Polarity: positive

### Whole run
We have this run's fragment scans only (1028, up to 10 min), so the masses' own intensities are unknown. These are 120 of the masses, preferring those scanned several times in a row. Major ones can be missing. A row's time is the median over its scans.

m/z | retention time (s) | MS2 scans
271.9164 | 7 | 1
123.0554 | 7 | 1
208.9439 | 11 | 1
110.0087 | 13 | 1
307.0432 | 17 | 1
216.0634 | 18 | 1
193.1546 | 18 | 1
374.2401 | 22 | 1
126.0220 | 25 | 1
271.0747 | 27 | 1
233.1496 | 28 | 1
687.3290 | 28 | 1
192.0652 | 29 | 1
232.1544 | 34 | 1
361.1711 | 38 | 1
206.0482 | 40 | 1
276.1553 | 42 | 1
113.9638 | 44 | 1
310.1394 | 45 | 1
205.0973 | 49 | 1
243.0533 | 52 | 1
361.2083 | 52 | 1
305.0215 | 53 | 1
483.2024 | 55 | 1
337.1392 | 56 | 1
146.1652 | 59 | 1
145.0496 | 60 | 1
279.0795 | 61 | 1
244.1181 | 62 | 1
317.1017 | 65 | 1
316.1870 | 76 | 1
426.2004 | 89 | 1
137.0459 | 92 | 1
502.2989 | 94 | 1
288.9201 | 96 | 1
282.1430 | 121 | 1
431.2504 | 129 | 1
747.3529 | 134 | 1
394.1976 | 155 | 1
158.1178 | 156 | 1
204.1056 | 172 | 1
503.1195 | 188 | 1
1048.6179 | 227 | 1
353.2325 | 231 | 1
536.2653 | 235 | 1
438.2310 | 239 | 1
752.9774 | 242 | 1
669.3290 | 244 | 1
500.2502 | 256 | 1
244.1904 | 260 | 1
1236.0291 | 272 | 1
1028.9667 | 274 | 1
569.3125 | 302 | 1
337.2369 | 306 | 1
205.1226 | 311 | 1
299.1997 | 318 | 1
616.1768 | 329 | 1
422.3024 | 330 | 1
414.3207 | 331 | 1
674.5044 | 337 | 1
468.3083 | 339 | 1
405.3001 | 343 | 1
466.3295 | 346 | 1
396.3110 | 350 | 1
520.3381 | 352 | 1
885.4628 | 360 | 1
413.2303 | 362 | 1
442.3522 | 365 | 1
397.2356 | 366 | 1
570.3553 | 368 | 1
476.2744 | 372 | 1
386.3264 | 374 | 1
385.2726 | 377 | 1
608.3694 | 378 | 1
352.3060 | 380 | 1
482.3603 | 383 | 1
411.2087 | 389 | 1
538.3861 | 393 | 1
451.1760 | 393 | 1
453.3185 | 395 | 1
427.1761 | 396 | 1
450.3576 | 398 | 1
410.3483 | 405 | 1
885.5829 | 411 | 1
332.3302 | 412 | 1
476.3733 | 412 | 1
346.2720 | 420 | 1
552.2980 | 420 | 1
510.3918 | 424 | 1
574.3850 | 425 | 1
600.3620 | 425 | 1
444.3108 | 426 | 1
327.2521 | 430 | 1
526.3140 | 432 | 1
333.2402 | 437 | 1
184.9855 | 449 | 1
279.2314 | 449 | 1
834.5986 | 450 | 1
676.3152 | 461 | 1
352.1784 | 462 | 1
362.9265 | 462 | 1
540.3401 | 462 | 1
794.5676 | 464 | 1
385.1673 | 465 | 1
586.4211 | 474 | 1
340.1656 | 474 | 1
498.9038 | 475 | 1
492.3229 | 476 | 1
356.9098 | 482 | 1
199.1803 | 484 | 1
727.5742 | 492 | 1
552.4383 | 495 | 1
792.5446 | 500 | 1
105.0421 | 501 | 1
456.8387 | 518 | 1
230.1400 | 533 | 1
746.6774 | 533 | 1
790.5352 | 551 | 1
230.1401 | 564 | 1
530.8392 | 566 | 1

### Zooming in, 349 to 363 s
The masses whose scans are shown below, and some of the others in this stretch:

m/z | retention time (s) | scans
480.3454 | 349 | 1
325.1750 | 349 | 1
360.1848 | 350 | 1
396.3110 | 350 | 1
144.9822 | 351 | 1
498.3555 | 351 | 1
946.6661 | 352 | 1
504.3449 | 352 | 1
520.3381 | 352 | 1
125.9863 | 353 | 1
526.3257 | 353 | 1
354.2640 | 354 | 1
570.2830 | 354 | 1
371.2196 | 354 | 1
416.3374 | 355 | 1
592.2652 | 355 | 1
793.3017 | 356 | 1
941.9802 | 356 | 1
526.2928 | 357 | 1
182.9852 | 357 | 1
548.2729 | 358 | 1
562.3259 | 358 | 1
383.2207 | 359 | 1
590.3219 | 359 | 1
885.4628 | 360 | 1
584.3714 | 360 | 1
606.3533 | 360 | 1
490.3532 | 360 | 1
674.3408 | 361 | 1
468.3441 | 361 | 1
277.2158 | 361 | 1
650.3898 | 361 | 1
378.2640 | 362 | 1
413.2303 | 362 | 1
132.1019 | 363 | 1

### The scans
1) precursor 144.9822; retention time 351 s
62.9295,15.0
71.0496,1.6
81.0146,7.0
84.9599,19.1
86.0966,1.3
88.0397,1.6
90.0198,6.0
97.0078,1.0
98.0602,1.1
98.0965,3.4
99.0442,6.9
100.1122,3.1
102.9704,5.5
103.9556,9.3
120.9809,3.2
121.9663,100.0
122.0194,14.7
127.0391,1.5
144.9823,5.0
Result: Likely inorganic or metal-containing ion.

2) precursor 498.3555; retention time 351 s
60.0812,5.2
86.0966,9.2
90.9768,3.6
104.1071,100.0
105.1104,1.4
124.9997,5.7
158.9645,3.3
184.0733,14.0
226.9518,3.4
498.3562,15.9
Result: C24H53NO7P+; most likely C24H52NO7P as [M+H]+. No structure assigned. Likely class: Glycerophospholipids.
Peak formulas, by exact mass: 60.0812: C3H10N+; 86.0966: C5H12N+; 104.1071: C5H14NO+; 124.9997: C2H6O4P+; 184.0733: C5H15NO4P+; 498.3562: C24H53NO7P+ (precursor)

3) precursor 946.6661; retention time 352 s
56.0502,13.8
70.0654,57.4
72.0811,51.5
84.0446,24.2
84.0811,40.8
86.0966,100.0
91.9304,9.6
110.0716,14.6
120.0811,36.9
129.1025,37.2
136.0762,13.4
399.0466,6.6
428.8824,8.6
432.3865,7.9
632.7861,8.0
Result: By mass alone: 136.0762 C8H10NO+, 129.1025 C6H13N2O+, 120.0811 C8H10N+, 86.0966 C5H12N+, 84.0811 C5H10N+, 84.0446 C4H6NO+, 72.0811 C4H10N+, 70.0654 C4H8N+, 56.0502 C3H6N+. No confident formula. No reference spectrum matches.

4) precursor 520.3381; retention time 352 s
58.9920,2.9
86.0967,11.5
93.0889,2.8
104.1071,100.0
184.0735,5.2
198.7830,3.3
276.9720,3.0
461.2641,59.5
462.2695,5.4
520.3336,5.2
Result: Appears at about the same time as scan 2, and the two masses fit one molecule, C24H52NO7P, as [M+H]+ there and [M+Na]+ here. That would make the ion C24H52NNaO7P+.
Ranked candidates for C24H52NO7P [M+Na]+: 1-O-(1-hydroxyhexadecyl)-glycero-3-phosphocholine, CCCCCCCCCCCCCCCC(O)OCC(O)COP(=O)([O-])OCC[N+](C)(C)C: 17%; CCCCCCCCCCCCCCCCOOCC(O)COP(=O)([O-])OCC[N+](C)(C)C: 5%; not listed: 78%
Peak formulas, by exact mass: 86.0967: C5H12N+; 104.1071: C5H14NO+; 461.2641: C21H43NaO7P+ loss of C3H9N; 520.3336: C24H52NNaO7P+ (precursor)

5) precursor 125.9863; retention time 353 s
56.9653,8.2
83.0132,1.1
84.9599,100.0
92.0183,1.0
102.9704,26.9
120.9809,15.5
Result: Reads as calcium adduct ion (CaC3H4NO2+).

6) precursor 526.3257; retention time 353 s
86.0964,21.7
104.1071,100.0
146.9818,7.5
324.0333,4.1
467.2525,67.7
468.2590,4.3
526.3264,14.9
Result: Likely the lipid LPC O-18:3 (C26H50NO6P, [M+Na]+). Another ion of the same compound would help confirm this.
Peak formulas, by exact mass: 86.0964: C5H12N+; 104.1071: C5H14NO+; 146.9818: C2H5NaO4P+; 467.2525: C23H41NaO6P+ loss of C3H9N; 526.3264: C26H50NNaO6P+ (precursor)

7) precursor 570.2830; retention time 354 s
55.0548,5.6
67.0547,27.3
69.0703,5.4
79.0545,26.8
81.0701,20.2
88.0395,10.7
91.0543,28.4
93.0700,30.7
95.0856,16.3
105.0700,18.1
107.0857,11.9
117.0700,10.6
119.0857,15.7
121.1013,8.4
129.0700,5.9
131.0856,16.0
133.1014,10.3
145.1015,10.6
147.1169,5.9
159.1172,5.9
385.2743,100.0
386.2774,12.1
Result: C28H44NO9P, [M+H]+: LPS 22:6 or an isomer (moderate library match).
Peak formulas, by exact mass: 91.0543: C7H7+; 93.0700: C7H9+; 95.0856: C7H11+; 105.0700: C8H9+; 107.0857: C8H11+; 117.0700: C9H9+; 119.0857: C9H11+; 121.1013: C9H13+; 129.0700: C10H9+; 131.0856: C10H11+; 133.1014: C10H13+; 145.1015: C11H13+; 147.1169: C11H15+; 159.1172: C12H15+; 385.2743: C25H37O3+

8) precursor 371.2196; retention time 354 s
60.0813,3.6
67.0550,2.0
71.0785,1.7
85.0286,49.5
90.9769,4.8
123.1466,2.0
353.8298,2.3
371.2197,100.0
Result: [M+Na]+ of C21H32O4; best candidate, uncertain: Alfadolone, CC12CC(=O)C3C(CCC4CC(O)CCC43C)C1CCC2C(=O)CO.
Ranked candidates for C21H32O4 [M+Na]+: Alfadolone, CC12CC(=O)C3C(CCC4CC(O)CCC43C)C1CCC2C(=O)CO: 51%; CC(=O)C1(O)CCC2C3CCC4CC(O)CCC4(C)C3C(=O)CC21C: 16%; CC(=O)C1(O)CCC2C3CC(O)C4CC(=O)CCC4(C)C3CCC21C: 6%; not listed: 27%
Peak formulas, by exact mass: 67.0550: C5H7+; 85.0286: C4H5O2+; 371.2197: C21H32NaO4+ (precursor)

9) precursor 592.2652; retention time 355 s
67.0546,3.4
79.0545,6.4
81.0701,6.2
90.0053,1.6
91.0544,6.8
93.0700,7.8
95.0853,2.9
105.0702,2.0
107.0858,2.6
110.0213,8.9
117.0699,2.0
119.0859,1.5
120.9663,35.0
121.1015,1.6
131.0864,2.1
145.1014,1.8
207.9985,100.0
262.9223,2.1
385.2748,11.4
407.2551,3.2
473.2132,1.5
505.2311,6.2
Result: Elutes with scan 7, and together they fit one molecule, C28H44NO9P, as [M+H]+ there and [M+Na]+ here. A weak lead: LPS 22:6, C28H44NO9P, [M+Na]+.
Peak formulas, by exact mass: 79.0545: C6H7+; 81.0701: C6H9+; 91.0544: C7H7+; 93.0700: C7H9+; 110.0213: C3H5NNaO2+; 207.9985: C3H8NNaO6P+; 385.2748: C25H37O3+

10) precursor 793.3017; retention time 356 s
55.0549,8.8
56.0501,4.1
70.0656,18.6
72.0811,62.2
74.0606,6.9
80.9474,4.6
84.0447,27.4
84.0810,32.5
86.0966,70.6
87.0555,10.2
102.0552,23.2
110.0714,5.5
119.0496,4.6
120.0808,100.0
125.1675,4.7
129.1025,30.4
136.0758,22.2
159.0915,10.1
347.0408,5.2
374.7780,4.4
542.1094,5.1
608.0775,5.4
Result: By mass alone: 159.0915 C10H11N2+, 136.0758 C8H10NO+, 129.1025 C6H13N2O+, 120.0808 C8H10N+, 110.0714 C5H8N3+, 102.0552 C4H8NO2+, 87.0555 C3H7N2O+, 86.0966 C5H12N+, 84.0810 C5H10N+, 84.0447 C4H6NO+, 74.0606 C3H8NO+, 72.0811 C4H10N+, 70.0656 C4H8N+, 55.0549 C4H7+. No confident formula. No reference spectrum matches.

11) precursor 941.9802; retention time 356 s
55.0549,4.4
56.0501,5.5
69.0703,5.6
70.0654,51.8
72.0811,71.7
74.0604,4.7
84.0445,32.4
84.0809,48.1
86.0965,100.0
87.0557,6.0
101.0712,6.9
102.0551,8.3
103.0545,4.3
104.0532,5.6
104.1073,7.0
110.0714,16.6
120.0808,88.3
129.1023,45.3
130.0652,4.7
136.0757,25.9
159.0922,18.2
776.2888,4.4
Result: By mass alone: 159.0922 C10H11N2+, 136.0757 C8H10NO+, 129.1023 C6H13N2O+, 120.0808 C8H10N+, 110.0714 C5H8N3+, 104.1073 C5H14NO+, 102.0551 C4H8NO2+, 101.0712 C4H9N2O+, 87.0557 C3H7N2O+, 86.0965 C5H12N+, 84.0809 C5H10N+, 84.0445 C4H6NO+, 72.0811 C4H10N+, 70.0654 C4H8N+, 69.0703 C5H9+, 56.0501 C3H6N+. No confident formula. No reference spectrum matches.

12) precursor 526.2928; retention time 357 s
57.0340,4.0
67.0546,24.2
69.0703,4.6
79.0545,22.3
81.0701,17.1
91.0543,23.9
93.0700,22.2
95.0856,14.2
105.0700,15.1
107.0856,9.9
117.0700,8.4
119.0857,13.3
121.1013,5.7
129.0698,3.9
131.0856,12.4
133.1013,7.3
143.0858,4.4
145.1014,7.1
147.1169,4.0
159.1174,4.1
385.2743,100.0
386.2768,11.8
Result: Level 3: LPE 22:6 | C27H44NO7P | [M+H]+. Double-bond position and branching are not determined.
Peak formulas, by exact mass: 67.0546: C5H7+; 69.0703: C5H9+; 79.0545: C6H7+; 81.0701: C6H9+; 91.0543: C7H7+; 93.0700: C7H9+; 95.0856: C7H11+; 105.0700: C8H9+; 107.0856: C8H11+; 117.0700: C9H9+; 119.0857: C9H11+; 121.1013: C9H13+; 131.0856: C10H11+; 133.1013: C10H13+; 143.0858: C11H11+; 145.1014: C11H13+; 147.1169: C11H15+; 159.1174: C12H15+; 385.2743: C25H37O3+

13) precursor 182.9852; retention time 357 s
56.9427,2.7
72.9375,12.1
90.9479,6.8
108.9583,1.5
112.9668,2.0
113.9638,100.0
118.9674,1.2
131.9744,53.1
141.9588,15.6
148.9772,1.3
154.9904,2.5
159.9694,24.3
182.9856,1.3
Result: Likely inorganic or metal-containing ion.

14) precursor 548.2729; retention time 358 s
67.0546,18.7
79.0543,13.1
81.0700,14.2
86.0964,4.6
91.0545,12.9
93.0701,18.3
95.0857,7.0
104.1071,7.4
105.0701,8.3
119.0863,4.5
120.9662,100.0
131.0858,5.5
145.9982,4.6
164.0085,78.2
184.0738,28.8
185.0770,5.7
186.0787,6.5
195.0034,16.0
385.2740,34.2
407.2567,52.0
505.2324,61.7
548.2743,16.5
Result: Comes out with scan 12, and together they fit one molecule, C27H44NO7P, as [M+H]+ there and [M+Na]+ here. The ion is then C27H44NNaO7P+.
Peak formulas, by exact mass: 67.0546: C5H7+; 79.0543: C6H7+; 81.0700: C6H9+; 86.0964: C5H12N+; 91.0545: C7H7+; 93.0701: C7H9+; 95.0857: C7H11+; 104.1071: C5H14NO+; 105.0701: C8H9+; 119.0863: C9H11+; 131.0858: C10H11+; 145.9982: C2H6NNaO3P+; 164.0085: C2H8NNaO4P+; 195.0034: C3H9NaO6P+; 385.2740: C25H37O3+; 505.2324: C25H39NaO7P+ loss of C2H5N; 548.2743: C27H44NNaO7P+ (precursor)

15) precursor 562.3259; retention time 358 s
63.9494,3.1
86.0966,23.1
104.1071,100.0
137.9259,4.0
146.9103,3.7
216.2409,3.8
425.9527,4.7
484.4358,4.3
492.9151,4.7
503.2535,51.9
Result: A weak lead: LPC 18:0, C26H54NO7P, [M+K]+.
Peak formulas, by exact mass: 86.0966: C5H12N+; 104.1071: C5H14NO+; 503.2535: C23H45KO7P+ loss of C3H9N

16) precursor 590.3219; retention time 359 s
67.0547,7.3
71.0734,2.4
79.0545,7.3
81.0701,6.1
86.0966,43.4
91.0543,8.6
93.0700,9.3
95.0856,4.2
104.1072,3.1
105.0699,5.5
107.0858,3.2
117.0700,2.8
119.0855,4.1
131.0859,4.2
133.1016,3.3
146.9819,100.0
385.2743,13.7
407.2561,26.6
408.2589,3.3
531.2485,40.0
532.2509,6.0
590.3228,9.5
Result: A weak lead: LPC 22:6, C30H50NO7P, [M+Na]+.
Peak formulas, by exact mass: 67.0547: C5H7+; 79.0545: C6H7+; 81.0701: C6H9+; 86.0966: C5H12N+; 91.0543: C7H7+; 93.0700: C7H9+; 95.0856: C7H11+; 105.0699: C8H9+; 119.0855: C9H11+; 131.0859: C10H11+; 146.9819: C2H5NaO4P+; 385.2743: C25H37O3+; 531.2485: C27H41NaO7P+ loss of C3H9N; 590.3228: C30H50NNaO7P+ (precursor)

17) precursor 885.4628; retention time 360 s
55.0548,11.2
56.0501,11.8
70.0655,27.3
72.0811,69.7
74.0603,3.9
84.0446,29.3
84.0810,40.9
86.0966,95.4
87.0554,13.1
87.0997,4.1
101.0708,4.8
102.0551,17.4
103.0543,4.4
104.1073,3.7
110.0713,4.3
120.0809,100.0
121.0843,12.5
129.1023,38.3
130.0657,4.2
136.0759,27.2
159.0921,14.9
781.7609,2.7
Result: By mass alone: 159.0921 C10H11N2+, 136.0759 C8H10NO+, 129.1023 C6H13N2O+, 120.0809 C8H10N+, 102.0551 C4H8NO2+, 87.0554 C3H7N2O+, 86.0966 C5H12N+, 84.0810 C5H10N+, 84.0446 C4H6NO+, 72.0811 C4H10N+, 70.0655 C4H8N+, 56.0501 C3H6N+, 55.0548 C4H7+. No confident formula. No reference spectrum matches.

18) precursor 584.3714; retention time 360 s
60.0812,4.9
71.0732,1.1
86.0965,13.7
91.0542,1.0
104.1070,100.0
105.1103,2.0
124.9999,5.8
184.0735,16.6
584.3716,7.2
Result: Ion formula probably C31H55NO7P+.
Peak formulas, by exact mass: 60.0812: C3H10N+; 86.0965: C5H12N+; 104.1070: C5H14NO+; 124.9999: C2H6O4P+; 184.0735: C5H15NO4P+; 584.3716: C31H55NO7P+ (precursor)

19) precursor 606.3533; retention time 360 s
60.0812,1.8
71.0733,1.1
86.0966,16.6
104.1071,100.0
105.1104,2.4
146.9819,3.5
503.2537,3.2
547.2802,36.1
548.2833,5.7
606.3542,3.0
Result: A weak lead: LPC 23:5, C31H54NO7P, [M+Na]+.
Peak formulas, by exact mass: 86.0966: C5H12N+; 104.1071: C5H14NO+; 547.2802: C28H45NaO7P+ loss of C3H9N; 606.3542: C31H54NNaO7P+ (precursor)

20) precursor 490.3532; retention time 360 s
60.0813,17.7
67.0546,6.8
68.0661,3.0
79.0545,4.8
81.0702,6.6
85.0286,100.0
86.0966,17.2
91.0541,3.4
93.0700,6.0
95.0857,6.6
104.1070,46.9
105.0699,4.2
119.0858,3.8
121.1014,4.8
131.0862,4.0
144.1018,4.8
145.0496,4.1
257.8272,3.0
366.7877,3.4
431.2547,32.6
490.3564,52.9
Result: By mass alone: 104.1070 C5H14NO+, 95.0857 C7H11+, 93.0700 C7H9+, 86.0966 C5H12N+, 85.0286 C4H5O2+, 81.0702 C6H9+, 67.0546 C5H7+, 60.0813 C3H10N+. No confident formula. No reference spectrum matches.

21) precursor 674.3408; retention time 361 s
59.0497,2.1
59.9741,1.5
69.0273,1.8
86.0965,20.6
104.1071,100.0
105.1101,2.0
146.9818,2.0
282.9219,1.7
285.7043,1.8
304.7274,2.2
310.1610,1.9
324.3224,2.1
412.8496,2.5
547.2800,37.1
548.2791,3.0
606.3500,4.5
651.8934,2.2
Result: By mass alone: 104.1071 C5H14NO+, 86.0965 C5H12N+. Formula candidates: C36H49N3NaO8+ 0.19. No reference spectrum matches.

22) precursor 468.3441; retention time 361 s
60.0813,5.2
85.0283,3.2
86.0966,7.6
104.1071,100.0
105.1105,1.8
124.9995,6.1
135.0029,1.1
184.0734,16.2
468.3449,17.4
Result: Likely the lipid LPC O-15:0 (C23H50NO6P, [M+H]+).
Peak formulas, by exact mass: 60.0813: C3H10N+; 86.0966: C5H12N+; 104.1071: C5H14NO+; 124.9995: C2H6O4P+; 184.0734: C5H15NO4P+; 468.3449: C23H51NO6P+ (precursor)

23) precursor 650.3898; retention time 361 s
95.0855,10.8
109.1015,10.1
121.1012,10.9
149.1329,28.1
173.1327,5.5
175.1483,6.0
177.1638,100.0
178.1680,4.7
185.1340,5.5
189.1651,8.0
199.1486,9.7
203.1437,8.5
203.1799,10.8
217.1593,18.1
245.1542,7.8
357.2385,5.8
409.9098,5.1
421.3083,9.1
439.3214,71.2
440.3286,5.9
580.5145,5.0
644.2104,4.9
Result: C35H56NO10+; most likely C35H52O10 as [M+NH4]+. No structure assigned.
Peak formulas, by exact mass: 95.0855: C7H11+; 109.1015: C8H13+; 121.1012: C9H13+; 149.1329: C11H17+; 173.1327: C13H17+; 175.1483: C13H19+; 177.1638: C13H21+; 199.1486: C15H19+; 203.1437: C14H19O+; 203.1799: C15H23+; 217.1593: C15H21O+; 245.1542: C16H21O2+; 439.3214: C29H43O3+

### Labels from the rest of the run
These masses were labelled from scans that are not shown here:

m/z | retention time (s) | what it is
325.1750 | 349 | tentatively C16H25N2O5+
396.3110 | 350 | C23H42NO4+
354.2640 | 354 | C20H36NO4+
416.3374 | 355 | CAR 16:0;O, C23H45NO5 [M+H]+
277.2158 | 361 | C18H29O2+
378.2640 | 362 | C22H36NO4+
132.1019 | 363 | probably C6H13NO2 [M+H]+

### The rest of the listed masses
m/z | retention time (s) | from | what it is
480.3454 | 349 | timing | probably [M+H-H2O]+ of the molecule that gives 498.3555 (C24H52NO7P)
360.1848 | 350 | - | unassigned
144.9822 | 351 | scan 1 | probably an inorganic or metal-containing ion
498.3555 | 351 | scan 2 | probably C24H52NO7P [M+H]+
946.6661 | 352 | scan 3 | unassigned
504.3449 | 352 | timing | probably [M+H]+ of the molecule that gives 526.3257 (likely LPC O-18:3)
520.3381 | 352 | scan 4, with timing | probably [M+Na]+ of the molecule that gives 498.3555 (C24H52NO7P)
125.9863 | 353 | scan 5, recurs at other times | probably a calcium adduct ion (perhaps background, or a peak's tail)
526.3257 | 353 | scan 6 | likely LPC O-18:3, C26H50NO6P [M+Na]+
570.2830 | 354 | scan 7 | tentatively LPS 22:6 or an isomer, C28H44NO9P [M+H]+
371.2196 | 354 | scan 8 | tentatively Alfadolone, C21H32O4 [M+Na]+
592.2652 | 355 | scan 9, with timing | probably [M+Na]+ of the molecule that gives 570.2830 (tentatively LPS 22:6 or an isomer)
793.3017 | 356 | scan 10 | unassigned
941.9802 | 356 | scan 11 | unassigned
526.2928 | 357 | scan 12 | LPE 22:6, C27H44NO7P [M+H]+
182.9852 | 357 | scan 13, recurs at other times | probably an inorganic or metal-containing ion (perhaps background, or a peak's tail)
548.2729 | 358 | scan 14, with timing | probably [M+Na]+ of the molecule that gives 526.2928 (LPE 22:6)
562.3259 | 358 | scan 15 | tentatively LPC 18:0, C26H54NO7P [M+K]+
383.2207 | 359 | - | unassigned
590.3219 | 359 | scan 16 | tentatively LPC 22:6, C30H50NO7P [M+Na]+
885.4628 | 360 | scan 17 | unassigned
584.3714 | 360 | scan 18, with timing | probably [M+H]+ of the molecule that gives 606.3533 (tentatively LPC 23:5)
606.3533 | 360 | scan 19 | tentatively LPC 23:5, C31H54NO7P [M+Na]+
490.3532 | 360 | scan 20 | unassigned
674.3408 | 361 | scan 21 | unassigned
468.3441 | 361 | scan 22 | likely LPC O-15:0, C23H50NO6P [M+H]+
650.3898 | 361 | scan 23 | probably C35H52O10 [M+NH4]+
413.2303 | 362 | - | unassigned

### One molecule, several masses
- At 351 s, 3 masses probably come from one molecule, C24H52NO7P: 498.3555 [M+H]+, 520.3381 [M+Na]+ and 480.3454 [M+H-H2O]+.
- At 353 s, 2 masses probably come from one molecule, likely LPC O-18:3 (C26H50NO6P): 526.3257 [M+Na]+ and 504.3449 [M+H]+.
- At 354 s, 2 masses probably come from one molecule, tentatively LPS 22:6 or an isomer (C28H44NO9P): 570.2830 [M+H]+ and 592.2652 [M+Na]+.
- At 357 s, 2 masses probably come from one molecule, LPE 22:6 (C27H44NO7P): 526.2928 [M+H]+ and 548.2729 [M+Na]+.
- At 360 s, 2 masses probably come from one molecule, tentatively LPC 23:5 (C31H54NO7P): 606.3533 [M+Na]+ and 584.3714 [M+H]+.